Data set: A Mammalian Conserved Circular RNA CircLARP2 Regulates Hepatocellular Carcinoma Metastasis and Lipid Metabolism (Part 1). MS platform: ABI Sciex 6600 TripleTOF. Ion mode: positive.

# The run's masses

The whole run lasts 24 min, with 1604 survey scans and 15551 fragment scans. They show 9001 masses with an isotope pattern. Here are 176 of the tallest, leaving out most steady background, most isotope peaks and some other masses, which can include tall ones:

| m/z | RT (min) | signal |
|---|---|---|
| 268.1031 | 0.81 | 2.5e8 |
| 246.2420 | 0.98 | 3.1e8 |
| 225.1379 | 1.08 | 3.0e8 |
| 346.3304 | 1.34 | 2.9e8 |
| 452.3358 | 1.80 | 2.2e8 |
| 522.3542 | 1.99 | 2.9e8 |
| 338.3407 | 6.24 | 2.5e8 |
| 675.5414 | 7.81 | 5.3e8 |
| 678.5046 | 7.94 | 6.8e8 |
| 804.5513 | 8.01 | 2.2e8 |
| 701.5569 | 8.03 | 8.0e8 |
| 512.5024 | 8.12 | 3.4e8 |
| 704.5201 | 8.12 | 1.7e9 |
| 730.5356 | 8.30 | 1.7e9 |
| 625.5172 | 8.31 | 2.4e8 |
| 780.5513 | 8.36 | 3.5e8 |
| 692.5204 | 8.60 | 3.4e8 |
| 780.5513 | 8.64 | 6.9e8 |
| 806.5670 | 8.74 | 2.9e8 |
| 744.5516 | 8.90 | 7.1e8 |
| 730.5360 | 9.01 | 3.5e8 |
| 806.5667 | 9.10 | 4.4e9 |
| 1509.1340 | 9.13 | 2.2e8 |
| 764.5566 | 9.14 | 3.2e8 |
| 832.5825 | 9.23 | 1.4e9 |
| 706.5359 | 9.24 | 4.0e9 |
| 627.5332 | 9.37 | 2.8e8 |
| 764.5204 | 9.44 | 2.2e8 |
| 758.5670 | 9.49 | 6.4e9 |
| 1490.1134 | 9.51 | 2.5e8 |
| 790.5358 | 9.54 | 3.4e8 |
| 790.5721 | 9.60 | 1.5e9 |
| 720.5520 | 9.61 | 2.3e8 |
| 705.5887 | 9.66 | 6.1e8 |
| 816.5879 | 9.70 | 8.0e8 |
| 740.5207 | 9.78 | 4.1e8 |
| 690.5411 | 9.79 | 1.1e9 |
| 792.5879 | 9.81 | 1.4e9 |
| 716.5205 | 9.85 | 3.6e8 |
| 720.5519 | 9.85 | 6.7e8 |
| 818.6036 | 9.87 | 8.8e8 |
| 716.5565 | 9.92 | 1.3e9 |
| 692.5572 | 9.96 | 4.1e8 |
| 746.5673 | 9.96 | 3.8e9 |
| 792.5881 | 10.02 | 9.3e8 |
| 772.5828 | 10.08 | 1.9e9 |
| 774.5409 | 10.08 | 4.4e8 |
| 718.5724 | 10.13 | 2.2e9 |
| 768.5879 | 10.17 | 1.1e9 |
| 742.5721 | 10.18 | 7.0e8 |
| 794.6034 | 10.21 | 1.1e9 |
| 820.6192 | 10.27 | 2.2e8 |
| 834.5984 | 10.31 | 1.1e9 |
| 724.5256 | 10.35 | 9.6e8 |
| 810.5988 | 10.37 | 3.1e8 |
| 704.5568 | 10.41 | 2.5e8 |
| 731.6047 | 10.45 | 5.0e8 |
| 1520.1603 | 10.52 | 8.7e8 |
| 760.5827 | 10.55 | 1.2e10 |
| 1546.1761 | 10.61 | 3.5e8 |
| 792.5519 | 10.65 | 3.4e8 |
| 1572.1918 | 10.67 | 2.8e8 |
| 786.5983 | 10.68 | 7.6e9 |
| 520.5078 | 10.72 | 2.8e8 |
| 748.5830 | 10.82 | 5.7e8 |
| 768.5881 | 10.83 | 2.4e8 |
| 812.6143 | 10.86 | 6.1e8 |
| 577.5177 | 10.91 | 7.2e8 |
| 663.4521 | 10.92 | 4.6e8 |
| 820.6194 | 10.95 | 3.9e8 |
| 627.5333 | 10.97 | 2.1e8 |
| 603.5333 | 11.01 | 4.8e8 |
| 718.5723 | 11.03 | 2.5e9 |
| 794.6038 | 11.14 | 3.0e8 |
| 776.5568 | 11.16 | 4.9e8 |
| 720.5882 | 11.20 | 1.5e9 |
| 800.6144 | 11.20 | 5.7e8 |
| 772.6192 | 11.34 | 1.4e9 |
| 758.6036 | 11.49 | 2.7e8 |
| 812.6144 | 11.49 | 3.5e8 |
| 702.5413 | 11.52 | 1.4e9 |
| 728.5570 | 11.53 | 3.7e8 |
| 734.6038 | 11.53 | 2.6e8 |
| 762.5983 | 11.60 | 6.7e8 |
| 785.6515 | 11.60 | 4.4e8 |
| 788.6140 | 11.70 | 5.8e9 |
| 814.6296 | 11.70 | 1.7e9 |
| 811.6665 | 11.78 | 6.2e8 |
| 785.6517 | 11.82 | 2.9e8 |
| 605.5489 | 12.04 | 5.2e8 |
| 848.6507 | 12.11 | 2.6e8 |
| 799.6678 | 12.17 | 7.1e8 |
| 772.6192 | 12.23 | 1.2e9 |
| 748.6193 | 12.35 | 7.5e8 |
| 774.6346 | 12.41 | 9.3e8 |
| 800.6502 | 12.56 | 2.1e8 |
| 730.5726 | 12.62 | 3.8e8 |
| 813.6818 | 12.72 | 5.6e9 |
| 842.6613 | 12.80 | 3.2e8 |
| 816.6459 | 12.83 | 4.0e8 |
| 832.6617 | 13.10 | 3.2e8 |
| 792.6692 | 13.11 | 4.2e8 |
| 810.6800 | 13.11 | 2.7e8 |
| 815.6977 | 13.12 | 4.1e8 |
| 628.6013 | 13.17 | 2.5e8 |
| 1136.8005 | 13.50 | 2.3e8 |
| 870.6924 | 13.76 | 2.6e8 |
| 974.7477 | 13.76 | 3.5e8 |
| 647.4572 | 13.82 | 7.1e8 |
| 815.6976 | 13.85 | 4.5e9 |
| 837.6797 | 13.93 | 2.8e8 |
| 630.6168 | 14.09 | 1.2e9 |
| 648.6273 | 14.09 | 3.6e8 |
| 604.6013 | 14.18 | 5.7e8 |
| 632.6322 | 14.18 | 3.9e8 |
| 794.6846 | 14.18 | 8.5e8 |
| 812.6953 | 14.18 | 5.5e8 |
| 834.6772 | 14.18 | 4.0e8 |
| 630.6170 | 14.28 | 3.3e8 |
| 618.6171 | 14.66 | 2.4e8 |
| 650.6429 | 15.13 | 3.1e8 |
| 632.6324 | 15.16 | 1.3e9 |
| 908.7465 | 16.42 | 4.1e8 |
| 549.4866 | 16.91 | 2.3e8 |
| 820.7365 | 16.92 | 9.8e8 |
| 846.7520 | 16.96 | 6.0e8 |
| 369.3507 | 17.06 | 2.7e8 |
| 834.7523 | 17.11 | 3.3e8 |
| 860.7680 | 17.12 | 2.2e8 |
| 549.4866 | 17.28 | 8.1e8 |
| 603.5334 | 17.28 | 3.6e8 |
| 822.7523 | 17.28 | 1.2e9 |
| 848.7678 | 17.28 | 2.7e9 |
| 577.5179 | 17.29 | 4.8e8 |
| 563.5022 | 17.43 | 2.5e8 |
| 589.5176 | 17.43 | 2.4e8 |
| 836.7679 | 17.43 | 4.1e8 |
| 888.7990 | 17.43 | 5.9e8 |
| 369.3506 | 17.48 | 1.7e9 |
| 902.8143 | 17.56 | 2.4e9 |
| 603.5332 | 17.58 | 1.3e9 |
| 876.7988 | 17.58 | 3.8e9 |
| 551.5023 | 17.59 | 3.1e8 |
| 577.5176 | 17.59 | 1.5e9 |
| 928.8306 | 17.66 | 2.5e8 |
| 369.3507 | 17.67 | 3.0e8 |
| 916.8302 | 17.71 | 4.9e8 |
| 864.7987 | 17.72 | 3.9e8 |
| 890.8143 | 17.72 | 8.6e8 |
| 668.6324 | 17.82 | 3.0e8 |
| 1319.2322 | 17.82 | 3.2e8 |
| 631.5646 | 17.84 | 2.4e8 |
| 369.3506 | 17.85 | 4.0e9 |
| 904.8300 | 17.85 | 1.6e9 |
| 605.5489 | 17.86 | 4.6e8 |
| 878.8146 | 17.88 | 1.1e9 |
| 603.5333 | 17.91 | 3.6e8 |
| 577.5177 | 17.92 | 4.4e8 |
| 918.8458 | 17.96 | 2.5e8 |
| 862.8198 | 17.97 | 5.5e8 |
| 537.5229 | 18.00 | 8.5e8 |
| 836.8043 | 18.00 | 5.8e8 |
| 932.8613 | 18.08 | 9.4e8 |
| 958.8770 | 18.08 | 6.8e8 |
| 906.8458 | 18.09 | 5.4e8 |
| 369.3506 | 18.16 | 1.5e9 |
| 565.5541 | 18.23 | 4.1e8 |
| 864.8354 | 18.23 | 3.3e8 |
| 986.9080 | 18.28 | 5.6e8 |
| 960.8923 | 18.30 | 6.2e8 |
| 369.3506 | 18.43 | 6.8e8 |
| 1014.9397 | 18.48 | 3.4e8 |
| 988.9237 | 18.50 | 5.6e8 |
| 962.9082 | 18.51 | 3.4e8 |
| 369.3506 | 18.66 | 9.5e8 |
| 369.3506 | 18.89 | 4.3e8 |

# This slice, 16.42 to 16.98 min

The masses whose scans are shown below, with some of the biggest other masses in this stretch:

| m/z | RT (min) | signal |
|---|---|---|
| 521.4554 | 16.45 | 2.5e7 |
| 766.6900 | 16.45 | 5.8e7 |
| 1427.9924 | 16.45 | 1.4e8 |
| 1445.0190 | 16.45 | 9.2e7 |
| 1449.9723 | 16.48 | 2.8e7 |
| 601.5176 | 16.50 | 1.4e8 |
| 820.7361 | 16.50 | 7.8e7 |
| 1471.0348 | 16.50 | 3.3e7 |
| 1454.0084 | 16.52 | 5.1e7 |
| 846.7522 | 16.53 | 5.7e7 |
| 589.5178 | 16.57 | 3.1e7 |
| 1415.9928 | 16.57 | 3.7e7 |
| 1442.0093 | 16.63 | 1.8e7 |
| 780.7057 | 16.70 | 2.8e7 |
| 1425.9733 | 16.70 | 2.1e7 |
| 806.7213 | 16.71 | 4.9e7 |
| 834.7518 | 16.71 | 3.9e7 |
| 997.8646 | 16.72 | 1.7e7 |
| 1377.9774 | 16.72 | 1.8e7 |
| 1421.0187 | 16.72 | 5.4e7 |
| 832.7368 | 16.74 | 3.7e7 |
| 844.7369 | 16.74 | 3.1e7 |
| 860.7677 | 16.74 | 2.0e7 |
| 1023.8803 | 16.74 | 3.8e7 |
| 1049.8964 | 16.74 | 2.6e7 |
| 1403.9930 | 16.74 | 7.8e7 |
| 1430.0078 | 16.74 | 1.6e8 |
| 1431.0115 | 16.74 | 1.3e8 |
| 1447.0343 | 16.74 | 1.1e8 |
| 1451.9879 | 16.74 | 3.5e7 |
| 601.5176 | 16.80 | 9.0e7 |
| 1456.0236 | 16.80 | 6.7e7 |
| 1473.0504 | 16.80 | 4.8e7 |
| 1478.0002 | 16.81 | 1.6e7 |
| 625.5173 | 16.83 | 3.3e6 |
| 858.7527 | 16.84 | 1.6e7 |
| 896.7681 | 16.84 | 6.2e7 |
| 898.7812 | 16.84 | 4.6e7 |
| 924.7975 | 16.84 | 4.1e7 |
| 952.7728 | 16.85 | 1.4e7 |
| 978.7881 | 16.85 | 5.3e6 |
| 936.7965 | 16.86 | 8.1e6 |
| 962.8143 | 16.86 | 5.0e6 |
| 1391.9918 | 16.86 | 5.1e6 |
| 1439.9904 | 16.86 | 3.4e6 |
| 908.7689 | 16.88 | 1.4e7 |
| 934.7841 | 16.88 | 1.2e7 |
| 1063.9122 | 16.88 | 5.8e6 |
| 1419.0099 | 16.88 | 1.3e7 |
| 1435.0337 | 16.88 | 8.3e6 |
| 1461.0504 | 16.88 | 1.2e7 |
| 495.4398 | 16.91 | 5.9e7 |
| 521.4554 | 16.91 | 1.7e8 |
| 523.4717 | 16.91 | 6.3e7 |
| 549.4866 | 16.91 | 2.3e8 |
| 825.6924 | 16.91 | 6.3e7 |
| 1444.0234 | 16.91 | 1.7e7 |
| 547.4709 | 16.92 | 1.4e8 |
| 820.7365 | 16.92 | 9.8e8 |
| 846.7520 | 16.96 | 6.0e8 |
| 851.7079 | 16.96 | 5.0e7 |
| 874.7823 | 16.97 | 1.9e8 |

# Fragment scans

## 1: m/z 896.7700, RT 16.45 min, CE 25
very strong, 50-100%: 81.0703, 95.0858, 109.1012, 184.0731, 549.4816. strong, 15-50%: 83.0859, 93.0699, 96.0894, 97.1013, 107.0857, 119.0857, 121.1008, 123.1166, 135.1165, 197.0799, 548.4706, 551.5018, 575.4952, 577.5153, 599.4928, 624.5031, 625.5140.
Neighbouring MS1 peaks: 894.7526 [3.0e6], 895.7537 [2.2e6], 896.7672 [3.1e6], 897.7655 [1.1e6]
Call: Small ions: 135.1165 C10H15+, 123.1166 C9H15+, 121.1008 C9H13+, 119.0857 C9H11+, 109.1012 C8H13+, 107.0857 C8H11+, 97.1013 C7H13+, 95.0858 C7H11+, 93.0699 C7H9+, 83.0859 C6H11+, 81.0703 C6H9+. No confident formula. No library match.

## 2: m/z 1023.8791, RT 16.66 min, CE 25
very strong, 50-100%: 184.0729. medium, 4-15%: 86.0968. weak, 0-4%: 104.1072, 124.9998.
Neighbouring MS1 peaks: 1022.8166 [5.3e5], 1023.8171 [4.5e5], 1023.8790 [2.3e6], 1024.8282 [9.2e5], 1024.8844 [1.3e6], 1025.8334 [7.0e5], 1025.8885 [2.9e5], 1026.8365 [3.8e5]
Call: [M+H]+ of C61H119N2O7P; a weak lead is CCCCCCCCC=CCCCCCC(=O)NC(COP(=O)([O-])OCC[N+](C)(C)C)C(C=CCCCCCCCCCCC)OC(=O)CCCCCCCCCCCCCCCCCCCCCCC or something close to it.
Peaks: m/z 184.0729 C5H15NO4P+; m/z 86.0968 C5H12N+

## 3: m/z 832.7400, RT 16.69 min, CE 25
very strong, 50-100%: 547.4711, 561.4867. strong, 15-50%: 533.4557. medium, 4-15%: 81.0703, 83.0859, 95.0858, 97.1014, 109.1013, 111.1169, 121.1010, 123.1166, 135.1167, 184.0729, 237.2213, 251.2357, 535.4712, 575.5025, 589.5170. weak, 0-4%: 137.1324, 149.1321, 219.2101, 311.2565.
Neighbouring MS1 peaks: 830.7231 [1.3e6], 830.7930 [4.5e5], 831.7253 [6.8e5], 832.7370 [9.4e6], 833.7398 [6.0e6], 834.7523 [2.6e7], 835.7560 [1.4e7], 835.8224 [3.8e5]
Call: Lipid: TG 49:3 (C52H94O6, [M+NH4]+).
Peaks: m/z 575.5025 C37H67O4+; m/z 561.4867 C36H65O4+; m/z 547.4711 C35H63O4+; m/z 535.4712 C34H63O4+; m/z 533.4557 C34H61O4+; m/z 237.2213 C16H29O+; m/z 135.1167 C10H15+; m/z 123.1166 C9H15+; m/z 121.1010 C9H13+; m/z 111.1169 C8H15+; m/z 109.1013 C8H13+; m/z 97.1014 C7H13+; m/z 95.0858 C7H11+; m/z 83.0859 C6H11+; m/z 81.0703 C6H9+

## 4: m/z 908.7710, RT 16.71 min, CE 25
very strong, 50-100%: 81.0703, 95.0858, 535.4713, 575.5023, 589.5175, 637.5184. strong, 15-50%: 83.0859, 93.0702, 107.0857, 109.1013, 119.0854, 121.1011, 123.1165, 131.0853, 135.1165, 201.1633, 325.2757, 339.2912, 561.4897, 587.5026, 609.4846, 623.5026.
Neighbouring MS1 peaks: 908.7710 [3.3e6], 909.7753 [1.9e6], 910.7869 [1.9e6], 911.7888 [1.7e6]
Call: Composition C58H102NO6+; not identified further. Likely class: Glycerolipids.
Peaks: m/z 637.5184 C42H69O4+; m/z 623.5026 C41H67O4+; m/z 587.5026 C38H67O4+; m/z 575.5023 C37H67O4+; m/z 561.4897 C36H65O4+; m/z 535.4713 C34H63O4+; m/z 339.2912 C24H37N+•; m/z 325.2757 C23H35N+•; m/z 201.1633 C15H21+; m/z 135.1165 C10H15+; m/z 131.0853 C10H11+; m/z 123.1165 C9H15+; m/z 121.1011 C9H13+; m/z 119.0854 C9H11+; m/z 109.1013 C8H13+; m/z 107.0857 C8H11+; m/z 95.0858 C7H11+; m/z 93.0702 C7H9+; m/z 83.0859 C6H11+; m/z 81.0703 C6H9+

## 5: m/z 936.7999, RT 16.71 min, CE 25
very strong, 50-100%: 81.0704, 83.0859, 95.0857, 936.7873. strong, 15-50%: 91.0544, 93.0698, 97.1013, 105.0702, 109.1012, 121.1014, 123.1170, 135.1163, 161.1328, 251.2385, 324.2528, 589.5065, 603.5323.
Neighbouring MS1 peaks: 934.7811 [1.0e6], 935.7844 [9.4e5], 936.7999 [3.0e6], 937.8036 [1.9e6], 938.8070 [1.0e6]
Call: Composition C60H106NO6+; not identified further. Likely class: Glycerolipids.
Peaks: m/z 589.5065 C37H67NO4+•; m/z 324.2528 C19H34NO3+; m/z 161.1328 C12H17+; m/z 135.1163 C10H15+; m/z 123.1170 C9H15+; m/z 121.1014 C9H13+; m/z 109.1012 C8H13+; m/z 105.0702 C8H9+; m/z 97.1013 C7H13+; m/z 95.0857 C7H11+; m/z 93.0698 C7H9+; m/z 91.0544 C7H7+; m/z 83.0859 C6H11+; m/z 81.0704 C6H9+

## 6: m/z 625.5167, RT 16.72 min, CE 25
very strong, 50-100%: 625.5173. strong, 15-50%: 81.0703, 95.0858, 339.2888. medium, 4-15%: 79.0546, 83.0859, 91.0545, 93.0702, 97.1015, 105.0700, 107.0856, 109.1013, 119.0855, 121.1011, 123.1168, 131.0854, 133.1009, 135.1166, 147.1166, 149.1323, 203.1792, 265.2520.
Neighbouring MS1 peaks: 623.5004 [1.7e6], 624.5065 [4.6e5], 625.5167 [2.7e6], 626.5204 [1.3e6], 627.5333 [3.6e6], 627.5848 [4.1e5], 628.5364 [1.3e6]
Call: Composition C41H69O4+; not identified further.
Peaks: m/z 625.5173 C41H69O4+ (precursor); m/z 339.2888 C21H39O3+; m/z 265.2520 C18H33O+; m/z 203.1792 C15H23+; m/z 149.1323 C11H17+; m/z 147.1166 C11H15+; m/z 135.1166 C10H15+; m/z 133.1009 C10H13+; m/z 131.0854 C10H11+; m/z 123.1168 C9H15+; m/z 121.1011 C9H13+; m/z 119.0855 C9H11+; m/z 109.1013 C8H13+; m/z 107.0856 C8H11+; m/z 105.0700 C8H9+; m/z 97.1015 C7H13+; m/z 95.0858 C7H11+; m/z 93.0702 C7H9+; m/z 91.0545 C7H7+; m/z 83.0859 C6H11+; m/z 81.0703 C6H9+; m/z 79.0546 C6H7+

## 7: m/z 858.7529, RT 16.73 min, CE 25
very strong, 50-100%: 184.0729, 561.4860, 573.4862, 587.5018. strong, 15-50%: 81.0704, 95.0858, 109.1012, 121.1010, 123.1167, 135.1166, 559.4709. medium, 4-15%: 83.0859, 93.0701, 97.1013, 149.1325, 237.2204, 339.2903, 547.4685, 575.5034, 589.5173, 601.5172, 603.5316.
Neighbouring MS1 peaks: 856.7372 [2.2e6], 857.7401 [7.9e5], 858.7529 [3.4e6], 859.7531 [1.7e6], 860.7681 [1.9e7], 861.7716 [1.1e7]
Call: [M+NH4]+ of TG 51:4, C54H96O6 (rule-based lipid annotation).
Peaks: m/z 575.5034 C37H67O4+; m/z 559.4709 C36H63O4+; m/z 339.2903 C21H39O3+; m/z 149.1325 C11H17+; m/z 135.1166 C10H15+; m/z 123.1167 C9H15+; m/z 121.1010 C9H13+; m/z 109.1012 C8H13+; m/z 97.1013 C7H13+; m/z 95.0858 C7H11+; m/z 93.0701 C7H9+; m/z 83.0859 C6H11+; m/z 81.0704 C6H9+

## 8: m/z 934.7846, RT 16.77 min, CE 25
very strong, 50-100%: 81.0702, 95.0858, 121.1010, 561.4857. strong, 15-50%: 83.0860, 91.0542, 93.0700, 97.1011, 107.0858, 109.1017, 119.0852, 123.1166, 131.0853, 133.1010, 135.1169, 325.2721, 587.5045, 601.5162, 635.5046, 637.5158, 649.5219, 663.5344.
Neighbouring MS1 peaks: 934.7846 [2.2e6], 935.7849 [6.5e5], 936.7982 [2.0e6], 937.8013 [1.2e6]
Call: [M+NH4]+ of TG 57:8, C60H100O6 (rule-based lipid annotation).
Peaks: m/z 663.5344 C44H71O4+; m/z 635.5046 C42H67O4+; m/z 587.5045 C38H67O4+; m/z 135.1169 C10H15+; m/z 133.1010 C10H13+; m/z 131.0853 C10H11+; m/z 123.1166 C9H15+; m/z 121.1010 C9H13+; m/z 119.0852 C9H11+; m/z 109.1017 C8H13+; m/z 107.0858 C8H11+; m/z 97.1011 C7H13+; m/z 95.0858 C7H11+; m/z 93.0700 C7H9+; m/z 91.0542 C7H7+; m/z 83.0860 C6H11+; m/z 81.0702 C6H9+

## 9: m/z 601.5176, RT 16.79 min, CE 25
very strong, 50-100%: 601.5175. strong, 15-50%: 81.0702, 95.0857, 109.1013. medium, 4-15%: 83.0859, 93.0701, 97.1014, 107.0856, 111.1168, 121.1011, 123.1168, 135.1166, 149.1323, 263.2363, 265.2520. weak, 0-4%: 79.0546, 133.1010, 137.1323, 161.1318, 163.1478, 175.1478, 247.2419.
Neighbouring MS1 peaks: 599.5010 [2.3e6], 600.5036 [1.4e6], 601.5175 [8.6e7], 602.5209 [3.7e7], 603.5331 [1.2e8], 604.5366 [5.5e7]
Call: Composition C39H69O4+; not identified further. Likely class: Glycerolipids.
Peaks: m/z 601.5175 C39H69O4+ (precursor); m/z 265.2520 C18H33O+; m/z 263.2363 C18H31O+; m/z 247.2419 C18H31+; m/z 175.1478 C13H19+; m/z 163.1478 C12H19+; m/z 161.1318 C12H17+; m/z 149.1323 C11H17+; m/z 137.1323 C10H17+; m/z 135.1166 C10H15+; m/z 133.1010 C10H13+; m/z 123.1168 C9H15+; m/z 121.1011 C9H13+; m/z 111.1168 C8H15+; m/z 109.1013 C8H13+; m/z 107.0856 C8H11+; m/z 97.1014 C7H13+; m/z 95.0857 C7H11+; m/z 93.0701 C7H9+; m/z 83.0859 C6H11+; m/z 81.0702 C6H9+; m/z 79.0546 C6H7+

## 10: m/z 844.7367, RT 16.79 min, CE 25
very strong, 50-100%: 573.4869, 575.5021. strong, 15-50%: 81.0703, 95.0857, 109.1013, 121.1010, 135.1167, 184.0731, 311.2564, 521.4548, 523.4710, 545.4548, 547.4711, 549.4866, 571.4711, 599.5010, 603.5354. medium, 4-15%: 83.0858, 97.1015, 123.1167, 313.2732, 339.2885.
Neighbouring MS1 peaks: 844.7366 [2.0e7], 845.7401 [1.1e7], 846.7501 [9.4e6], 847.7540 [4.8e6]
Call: [M+NH4]+ of TG 50:4, C53H94O6 (rule-based lipid annotation).
Peaks: m/z 603.5354 C39H71O4+; m/z 575.5021 C37H67O4+; m/z 573.4869 C37H65O4+; m/z 571.4711 C37H63O4+; m/z 549.4866 C35H65O4+; m/z 547.4711 C35H63O4+; m/z 523.4710 C33H63O4+; m/z 313.2732 C19H37O3+; m/z 135.1167 C10H15+; m/z 123.1167 C9H15+; m/z 121.1010 C9H13+; m/z 109.1013 C8H13+; m/z 97.1015 C7H13+; m/z 95.0857 C7H11+; m/z 83.0858 C6H11+; m/z 81.0703 C6H9+

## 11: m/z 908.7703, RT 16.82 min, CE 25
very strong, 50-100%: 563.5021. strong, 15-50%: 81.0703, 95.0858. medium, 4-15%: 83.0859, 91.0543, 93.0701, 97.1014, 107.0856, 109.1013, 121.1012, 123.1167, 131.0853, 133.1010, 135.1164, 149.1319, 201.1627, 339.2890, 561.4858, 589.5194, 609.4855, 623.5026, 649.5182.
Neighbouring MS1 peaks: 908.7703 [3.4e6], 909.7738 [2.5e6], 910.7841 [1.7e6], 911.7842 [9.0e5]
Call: Ion C58H102NO6+, likely [M+NH4]+ of C58H98O6; structure open. Likely class: Glycerolipids.
Peaks: m/z 649.5182 C43H69O4+; m/z 623.5026 C41H67O4+; m/z 589.5194 C38H69O4+; m/z 563.5021 C36H67O4+; m/z 339.2890 C21H39O3+; m/z 149.1319 C11H17+; m/z 135.1164 C10H15+; m/z 133.1010 C10H13+; m/z 131.0853 C10H11+; m/z 123.1167 C9H15+; m/z 121.1012 C9H13+; m/z 109.1013 C8H13+; m/z 107.0856 C8H11+; m/z 97.1014 C7H13+; m/z 95.0858 C7H11+; m/z 93.0701 C7H9+; m/z 91.0543 C7H7+; m/z 83.0859 C6H11+; m/z 81.0703 C6H9+

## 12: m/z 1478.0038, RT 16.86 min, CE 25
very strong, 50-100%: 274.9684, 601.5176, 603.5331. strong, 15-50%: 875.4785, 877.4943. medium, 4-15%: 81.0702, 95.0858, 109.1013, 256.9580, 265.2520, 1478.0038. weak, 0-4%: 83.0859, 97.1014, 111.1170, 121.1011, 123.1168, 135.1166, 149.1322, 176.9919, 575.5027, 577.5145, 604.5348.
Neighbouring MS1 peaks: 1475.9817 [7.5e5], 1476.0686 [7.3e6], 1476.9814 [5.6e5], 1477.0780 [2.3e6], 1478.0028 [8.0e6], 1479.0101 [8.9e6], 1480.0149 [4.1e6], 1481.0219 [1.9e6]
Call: Tentative composition C81H148NaO17P2+. Much of the strong signal is not assigned to this ion.

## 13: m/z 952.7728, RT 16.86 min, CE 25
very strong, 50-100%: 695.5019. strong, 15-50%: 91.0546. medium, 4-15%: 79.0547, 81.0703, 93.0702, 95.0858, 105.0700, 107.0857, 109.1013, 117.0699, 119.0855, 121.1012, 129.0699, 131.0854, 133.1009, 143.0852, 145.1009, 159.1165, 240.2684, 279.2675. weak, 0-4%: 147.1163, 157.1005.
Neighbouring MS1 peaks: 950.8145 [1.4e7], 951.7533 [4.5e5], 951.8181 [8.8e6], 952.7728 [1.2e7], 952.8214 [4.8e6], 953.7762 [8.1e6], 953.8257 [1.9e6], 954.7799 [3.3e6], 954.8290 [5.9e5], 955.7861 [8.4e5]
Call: Tentative composition C63H102NO5+.
Peaks: m/z 695.5019 C47H67O4+; m/z 279.2675 C19H35O+; m/z 240.2684 C16H34N+; m/z 159.1165 C12H15+; m/z 145.1009 C11H13+; m/z 143.0852 C11H11+; m/z 133.1009 C10H13+; m/z 131.0854 C10H11+; m/z 129.0699 C10H9+; m/z 121.1012 C9H13+; m/z 119.0855 C9H11+; m/z 117.0699 C9H9+; m/z 109.1013 C8H13+; m/z 107.0857 C8H11+; m/z 105.0700 C8H9+; m/z 95.0858 C7H11+; m/z 93.0702 C7H9+; m/z 91.0546 C7H7+; m/z 81.0703 C6H9+; m/z 79.0547 C6H7+

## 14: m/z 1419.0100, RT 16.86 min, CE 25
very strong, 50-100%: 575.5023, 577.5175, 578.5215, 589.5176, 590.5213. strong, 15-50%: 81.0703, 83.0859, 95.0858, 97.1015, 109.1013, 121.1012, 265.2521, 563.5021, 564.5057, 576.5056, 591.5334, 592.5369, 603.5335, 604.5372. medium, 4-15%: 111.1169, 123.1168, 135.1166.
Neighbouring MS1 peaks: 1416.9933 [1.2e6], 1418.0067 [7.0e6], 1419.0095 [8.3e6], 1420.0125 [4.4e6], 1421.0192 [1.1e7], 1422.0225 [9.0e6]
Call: Small ions: 135.1166 C10H15+, 123.1168 C9H15+, 121.1012 C9H13+, 111.1169 C8H15+, 109.1013 C8H13+, 97.1015 C7H13+, 95.0858 C7H11+, 83.0859 C6H11+, 81.0703 C6H9+. No confident formula. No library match.

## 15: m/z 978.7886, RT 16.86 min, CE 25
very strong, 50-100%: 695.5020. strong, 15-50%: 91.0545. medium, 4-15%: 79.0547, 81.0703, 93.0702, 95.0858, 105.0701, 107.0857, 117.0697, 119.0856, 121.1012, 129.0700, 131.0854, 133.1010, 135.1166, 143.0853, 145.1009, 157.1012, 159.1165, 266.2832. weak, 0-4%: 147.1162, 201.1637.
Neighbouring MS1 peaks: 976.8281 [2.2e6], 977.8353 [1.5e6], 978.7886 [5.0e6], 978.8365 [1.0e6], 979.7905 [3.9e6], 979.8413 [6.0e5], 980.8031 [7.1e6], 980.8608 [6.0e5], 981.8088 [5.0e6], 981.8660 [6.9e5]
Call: Small ions: 159.1165 C12H15+, 145.1009 C11H13+, 133.1010 C10H13+, 131.0854 C10H11+, 121.1012 C9H13+, 119.0856 C9H11+, 117.0697 C9H9+, 107.0857 C8H11+, 105.0701 C8H9+, 95.0858 C7H11+, 93.0702 C7H9+, 91.0545 C7H7+, 81.0703 C6H9+, 79.0547 C6H7+. Commonly read as 91.0545 (benzyl or tropylium), though other structures fit. No confident formula. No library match.

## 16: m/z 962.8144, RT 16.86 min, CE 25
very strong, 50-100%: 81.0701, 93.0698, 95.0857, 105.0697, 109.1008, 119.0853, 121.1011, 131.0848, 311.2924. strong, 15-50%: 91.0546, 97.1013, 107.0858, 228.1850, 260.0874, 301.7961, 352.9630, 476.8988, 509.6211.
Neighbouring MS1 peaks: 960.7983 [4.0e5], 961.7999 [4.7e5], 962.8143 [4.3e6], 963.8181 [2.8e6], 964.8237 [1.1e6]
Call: Tentative composition C62H108NO6+.
Peaks: m/z 131.0848 C10H11+; m/z 121.1011 C9H13+; m/z 119.0853 C9H11+; m/z 109.1008 C8H13+; m/z 107.0858 C8H11+; m/z 105.0697 C8H9+; m/z 97.1013 C7H13+; m/z 95.0857 C7H11+; m/z 93.0698 C7H9+; m/z 91.0546 C7H7+; m/z 81.0701 C6H9+

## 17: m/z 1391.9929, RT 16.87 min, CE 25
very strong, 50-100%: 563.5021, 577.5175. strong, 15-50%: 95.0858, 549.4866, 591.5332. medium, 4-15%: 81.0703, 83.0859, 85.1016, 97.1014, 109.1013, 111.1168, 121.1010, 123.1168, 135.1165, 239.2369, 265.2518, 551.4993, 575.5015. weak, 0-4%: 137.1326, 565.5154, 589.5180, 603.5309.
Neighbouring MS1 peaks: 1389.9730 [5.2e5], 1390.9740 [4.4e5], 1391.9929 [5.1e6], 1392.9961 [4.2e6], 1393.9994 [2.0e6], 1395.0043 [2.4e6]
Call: Small ions: 123.1168 C9H15+, 121.1010 C9H13+, 111.1168 C8H15+, 109.1013 C8H13+, 97.1014 C7H13+, 95.0858 C7H11+, 85.1016 C6H13+, 83.0859 C6H11+, 81.0703 C6H9+. No confident formula. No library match.

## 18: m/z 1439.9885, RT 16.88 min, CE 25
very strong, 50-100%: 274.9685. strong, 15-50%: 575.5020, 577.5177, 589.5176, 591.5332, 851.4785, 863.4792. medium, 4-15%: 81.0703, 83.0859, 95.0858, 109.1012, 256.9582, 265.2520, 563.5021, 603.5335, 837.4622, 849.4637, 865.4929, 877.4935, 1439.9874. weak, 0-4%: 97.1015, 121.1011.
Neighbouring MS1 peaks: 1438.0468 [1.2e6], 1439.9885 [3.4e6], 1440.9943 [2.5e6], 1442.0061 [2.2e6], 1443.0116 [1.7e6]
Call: Small ions: 95.0858 C7H11+, 81.0703 C6H9+. No confident formula. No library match.

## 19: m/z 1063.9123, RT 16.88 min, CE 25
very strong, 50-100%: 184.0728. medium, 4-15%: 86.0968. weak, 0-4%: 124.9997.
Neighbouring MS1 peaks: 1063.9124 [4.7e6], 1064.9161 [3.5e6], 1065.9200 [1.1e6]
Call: [M+H]+ of C64H123N2O7P; a weak lead is CCCCCCCCC=CCCCCCCCCCCCCCC(=O)OC(C=CCCCCCCCCCCCCC)C(COP(=O)([O-])OCC[N+](C)(C)C)NC(=O)CCCCCC=CCCCCCCCCC or something close to it.
Peaks: m/z 184.0728 C5H15NO4P+; m/z 86.0968 C5H12N+

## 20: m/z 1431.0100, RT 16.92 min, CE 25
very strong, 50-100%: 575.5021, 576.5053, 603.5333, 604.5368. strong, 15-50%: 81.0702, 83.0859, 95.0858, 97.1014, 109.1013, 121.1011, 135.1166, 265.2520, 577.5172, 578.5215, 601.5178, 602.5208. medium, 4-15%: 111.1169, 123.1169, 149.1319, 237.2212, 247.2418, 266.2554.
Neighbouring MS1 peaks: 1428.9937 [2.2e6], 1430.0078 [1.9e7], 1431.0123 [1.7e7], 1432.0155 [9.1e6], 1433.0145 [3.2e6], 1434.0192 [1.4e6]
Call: Composition C79H147O17P2+; not identified further. What was isolated is the M+1 isotope of that ion.

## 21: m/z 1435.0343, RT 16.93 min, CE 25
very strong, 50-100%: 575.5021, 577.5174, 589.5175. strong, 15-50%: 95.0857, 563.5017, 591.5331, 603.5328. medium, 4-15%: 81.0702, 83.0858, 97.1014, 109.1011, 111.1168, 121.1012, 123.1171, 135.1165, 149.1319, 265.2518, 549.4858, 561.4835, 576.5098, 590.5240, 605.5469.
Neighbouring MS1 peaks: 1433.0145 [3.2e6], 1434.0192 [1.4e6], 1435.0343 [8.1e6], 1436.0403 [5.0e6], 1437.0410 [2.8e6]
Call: Small ions: 135.1165 C10H15+, 123.1171 C9H15+, 121.1012 C9H13+, 111.1168 C8H15+, 109.1011 C8H13+, 97.1014 C7H13+, 95.0857 C7H11+, 83.0858 C6H11+, 81.0702 C6H9+. No confident formula. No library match.

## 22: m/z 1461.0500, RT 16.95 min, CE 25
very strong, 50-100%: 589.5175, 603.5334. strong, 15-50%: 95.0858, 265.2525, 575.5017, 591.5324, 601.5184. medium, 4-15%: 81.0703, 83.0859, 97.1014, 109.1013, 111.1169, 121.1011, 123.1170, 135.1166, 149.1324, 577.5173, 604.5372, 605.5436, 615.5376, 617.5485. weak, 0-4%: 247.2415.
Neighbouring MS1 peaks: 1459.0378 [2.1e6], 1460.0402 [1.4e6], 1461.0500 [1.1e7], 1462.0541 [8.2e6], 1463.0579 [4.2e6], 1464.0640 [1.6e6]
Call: Small ions: 135.1166 C10H15+, 121.1011 C9H13+, 109.1013 C8H13+, 97.1014 C7H13+, 95.0858 C7H11+, 83.0859 C6H11+, 81.0703 C6H9+. No confident formula. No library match.

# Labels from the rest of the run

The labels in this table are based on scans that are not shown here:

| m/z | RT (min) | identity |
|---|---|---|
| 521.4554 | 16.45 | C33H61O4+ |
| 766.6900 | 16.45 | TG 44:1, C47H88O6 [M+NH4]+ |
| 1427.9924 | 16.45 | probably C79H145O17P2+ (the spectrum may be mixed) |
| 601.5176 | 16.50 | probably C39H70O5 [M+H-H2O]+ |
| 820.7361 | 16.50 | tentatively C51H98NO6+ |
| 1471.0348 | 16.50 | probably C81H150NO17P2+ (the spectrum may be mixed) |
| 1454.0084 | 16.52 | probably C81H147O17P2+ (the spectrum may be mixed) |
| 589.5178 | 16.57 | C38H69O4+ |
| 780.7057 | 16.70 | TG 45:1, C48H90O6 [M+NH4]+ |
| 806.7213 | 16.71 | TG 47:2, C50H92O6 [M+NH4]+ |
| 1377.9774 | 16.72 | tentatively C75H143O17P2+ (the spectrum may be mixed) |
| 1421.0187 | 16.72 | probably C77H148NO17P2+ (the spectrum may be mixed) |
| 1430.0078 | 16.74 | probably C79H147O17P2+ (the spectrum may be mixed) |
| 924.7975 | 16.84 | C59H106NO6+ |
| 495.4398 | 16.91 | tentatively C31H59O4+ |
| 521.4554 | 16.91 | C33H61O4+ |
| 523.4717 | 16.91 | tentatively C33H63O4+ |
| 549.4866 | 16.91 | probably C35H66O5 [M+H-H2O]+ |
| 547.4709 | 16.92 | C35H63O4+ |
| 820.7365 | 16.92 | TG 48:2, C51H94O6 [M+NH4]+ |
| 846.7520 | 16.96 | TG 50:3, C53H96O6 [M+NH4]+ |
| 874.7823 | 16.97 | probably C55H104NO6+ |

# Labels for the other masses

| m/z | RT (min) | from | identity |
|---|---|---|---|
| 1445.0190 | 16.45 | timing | probably [M+NH4]+ of the molecule that gives 1427.9924 (C79H144O17P2) |
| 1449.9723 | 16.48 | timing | probably [M+Na]+ of the molecule that gives 1427.9924 (C79H144O17P2) |
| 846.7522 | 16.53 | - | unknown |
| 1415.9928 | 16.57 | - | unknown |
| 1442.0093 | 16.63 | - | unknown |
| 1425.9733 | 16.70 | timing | probably [M+Na]+ of the molecule that gives 1421.0187 (C77H144O17P2) |
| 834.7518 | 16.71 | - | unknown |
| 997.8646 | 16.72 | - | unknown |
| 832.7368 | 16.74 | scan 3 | TG 49:3, C52H94O6 [M+NH4]+ |
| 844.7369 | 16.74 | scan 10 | TG 50:4, C53H94O6 [M+NH4]+ |
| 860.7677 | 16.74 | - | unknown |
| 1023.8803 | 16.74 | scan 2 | tentatively CCCCCCCCC=CCCCCCC(=O)NC(COP(=O)([O-])OCC[N+](C)(C)C)C(C=CCCCCCCCCCCC)OC(=O)CCCCCCCCCCCCCCCCCCCCCCC or an isomer, C61H119N2O7P [M+H]+ |
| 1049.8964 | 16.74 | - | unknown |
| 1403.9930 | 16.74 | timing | probably [M+H]+ of the molecule that gives 1421.0187 (C77H144O17P2) |
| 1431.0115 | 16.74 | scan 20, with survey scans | probably an isotope peak of 1430.0078 |
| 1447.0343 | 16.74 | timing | probably [M+NH4]+ of the molecule that gives 1430.0078 (C79H146O17P2) |
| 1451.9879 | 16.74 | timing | probably [M+Na]+ of the molecule that gives 1430.0078 (C79H146O17P2) |
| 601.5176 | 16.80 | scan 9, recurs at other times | C39H69O4+ (perhaps background, or a peak's tail) |
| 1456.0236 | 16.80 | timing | probably [M+H]+ of the molecule that gives 1478.0002 (tentatively C81H148O17P2) |
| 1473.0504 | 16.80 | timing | probably [M+NH4]+ of the molecule that gives 1478.0002 (tentatively C81H148O17P2) |
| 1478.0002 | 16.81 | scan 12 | tentatively C81H148NaO17P2+ (the spectrum may be mixed), which with 1456.0236 and 1473.0504 fits [M+Na]+ of C81H148O17P2 |
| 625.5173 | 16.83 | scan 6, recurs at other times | C41H69O4+ (perhaps background, or a peak's tail) |
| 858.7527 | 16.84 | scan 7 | TG 51:4, C54H96O6 [M+NH4]+ |
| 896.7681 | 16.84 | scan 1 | unknown |
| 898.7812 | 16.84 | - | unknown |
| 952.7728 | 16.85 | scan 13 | tentatively C63H102NO5+ |
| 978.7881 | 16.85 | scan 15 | unknown |
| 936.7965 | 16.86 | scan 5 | C60H106NO6+ |
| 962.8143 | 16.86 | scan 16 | tentatively C62H108NO6+ |
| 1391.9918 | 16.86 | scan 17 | unknown |
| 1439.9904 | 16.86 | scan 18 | unknown |
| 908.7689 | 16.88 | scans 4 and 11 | probably C58H98O6 [M+NH4]+ |
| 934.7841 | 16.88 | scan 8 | TG 57:8, C60H100O6 [M+NH4]+ |
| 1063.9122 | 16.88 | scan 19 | tentatively CCCCCCCCC=CCCCCCCCCCCCCCC(=O)OC(C=CCCCCCCCCCCCCC)C(COP(=O)([O-])OCC[N+](C)(C)C)NC(=O)CCCCCC=CCCCCCCCCC or an isomer, C64H123N2O7P [M+H]+ |
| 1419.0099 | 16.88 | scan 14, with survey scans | probably an isotope peak of 1418.0076 |
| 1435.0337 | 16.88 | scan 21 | unknown |
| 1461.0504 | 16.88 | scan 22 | unknown |
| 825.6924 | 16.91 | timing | probably [M+Na]+ of the molecule that gives 820.7365 (TG 48:2) |
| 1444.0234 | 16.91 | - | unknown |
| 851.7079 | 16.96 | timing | probably [M+Na]+ of the molecule that gives 846.7520 (TG 50:3) |

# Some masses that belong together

- At 16.45 min, 3 masses probably come from one molecule, C79H144O17P2: 1427.9924 [M+H]+, 1449.9723 [M+Na]+ and 1445.0190 [M+NH4]+.
- At 16.72 min, 3 masses probably come from one molecule, C77H144O17P2: 1421.0187 [M+NH4]+, 1403.9930 [M+H]+ and 1425.9733 [M+Na]+.
- At 16.74 min, 3 masses probably come from one molecule, C79H146O17P2: 1430.0078 [M+H]+, 1451.9879 [M+Na]+ and 1447.0343 [M+NH4]+.
- At 16.81 min, 3 masses probably come from one molecule, C81H148O17P2: 1478.0002 [M+Na]+, 1456.0236 [M+H]+ and 1473.0504 [M+NH4]+.
- At 16.92 min, 2 masses probably come from one molecule, TG 48:2 (C51H94O6): 820.7365 [M+NH4]+ and 825.6924 [M+Na]+.
- At 16.96 min, 2 masses probably come from one molecule, TG 50:3 (C53H96O6): 846.7520 [M+NH4]+ and 851.7079 [M+Na]+.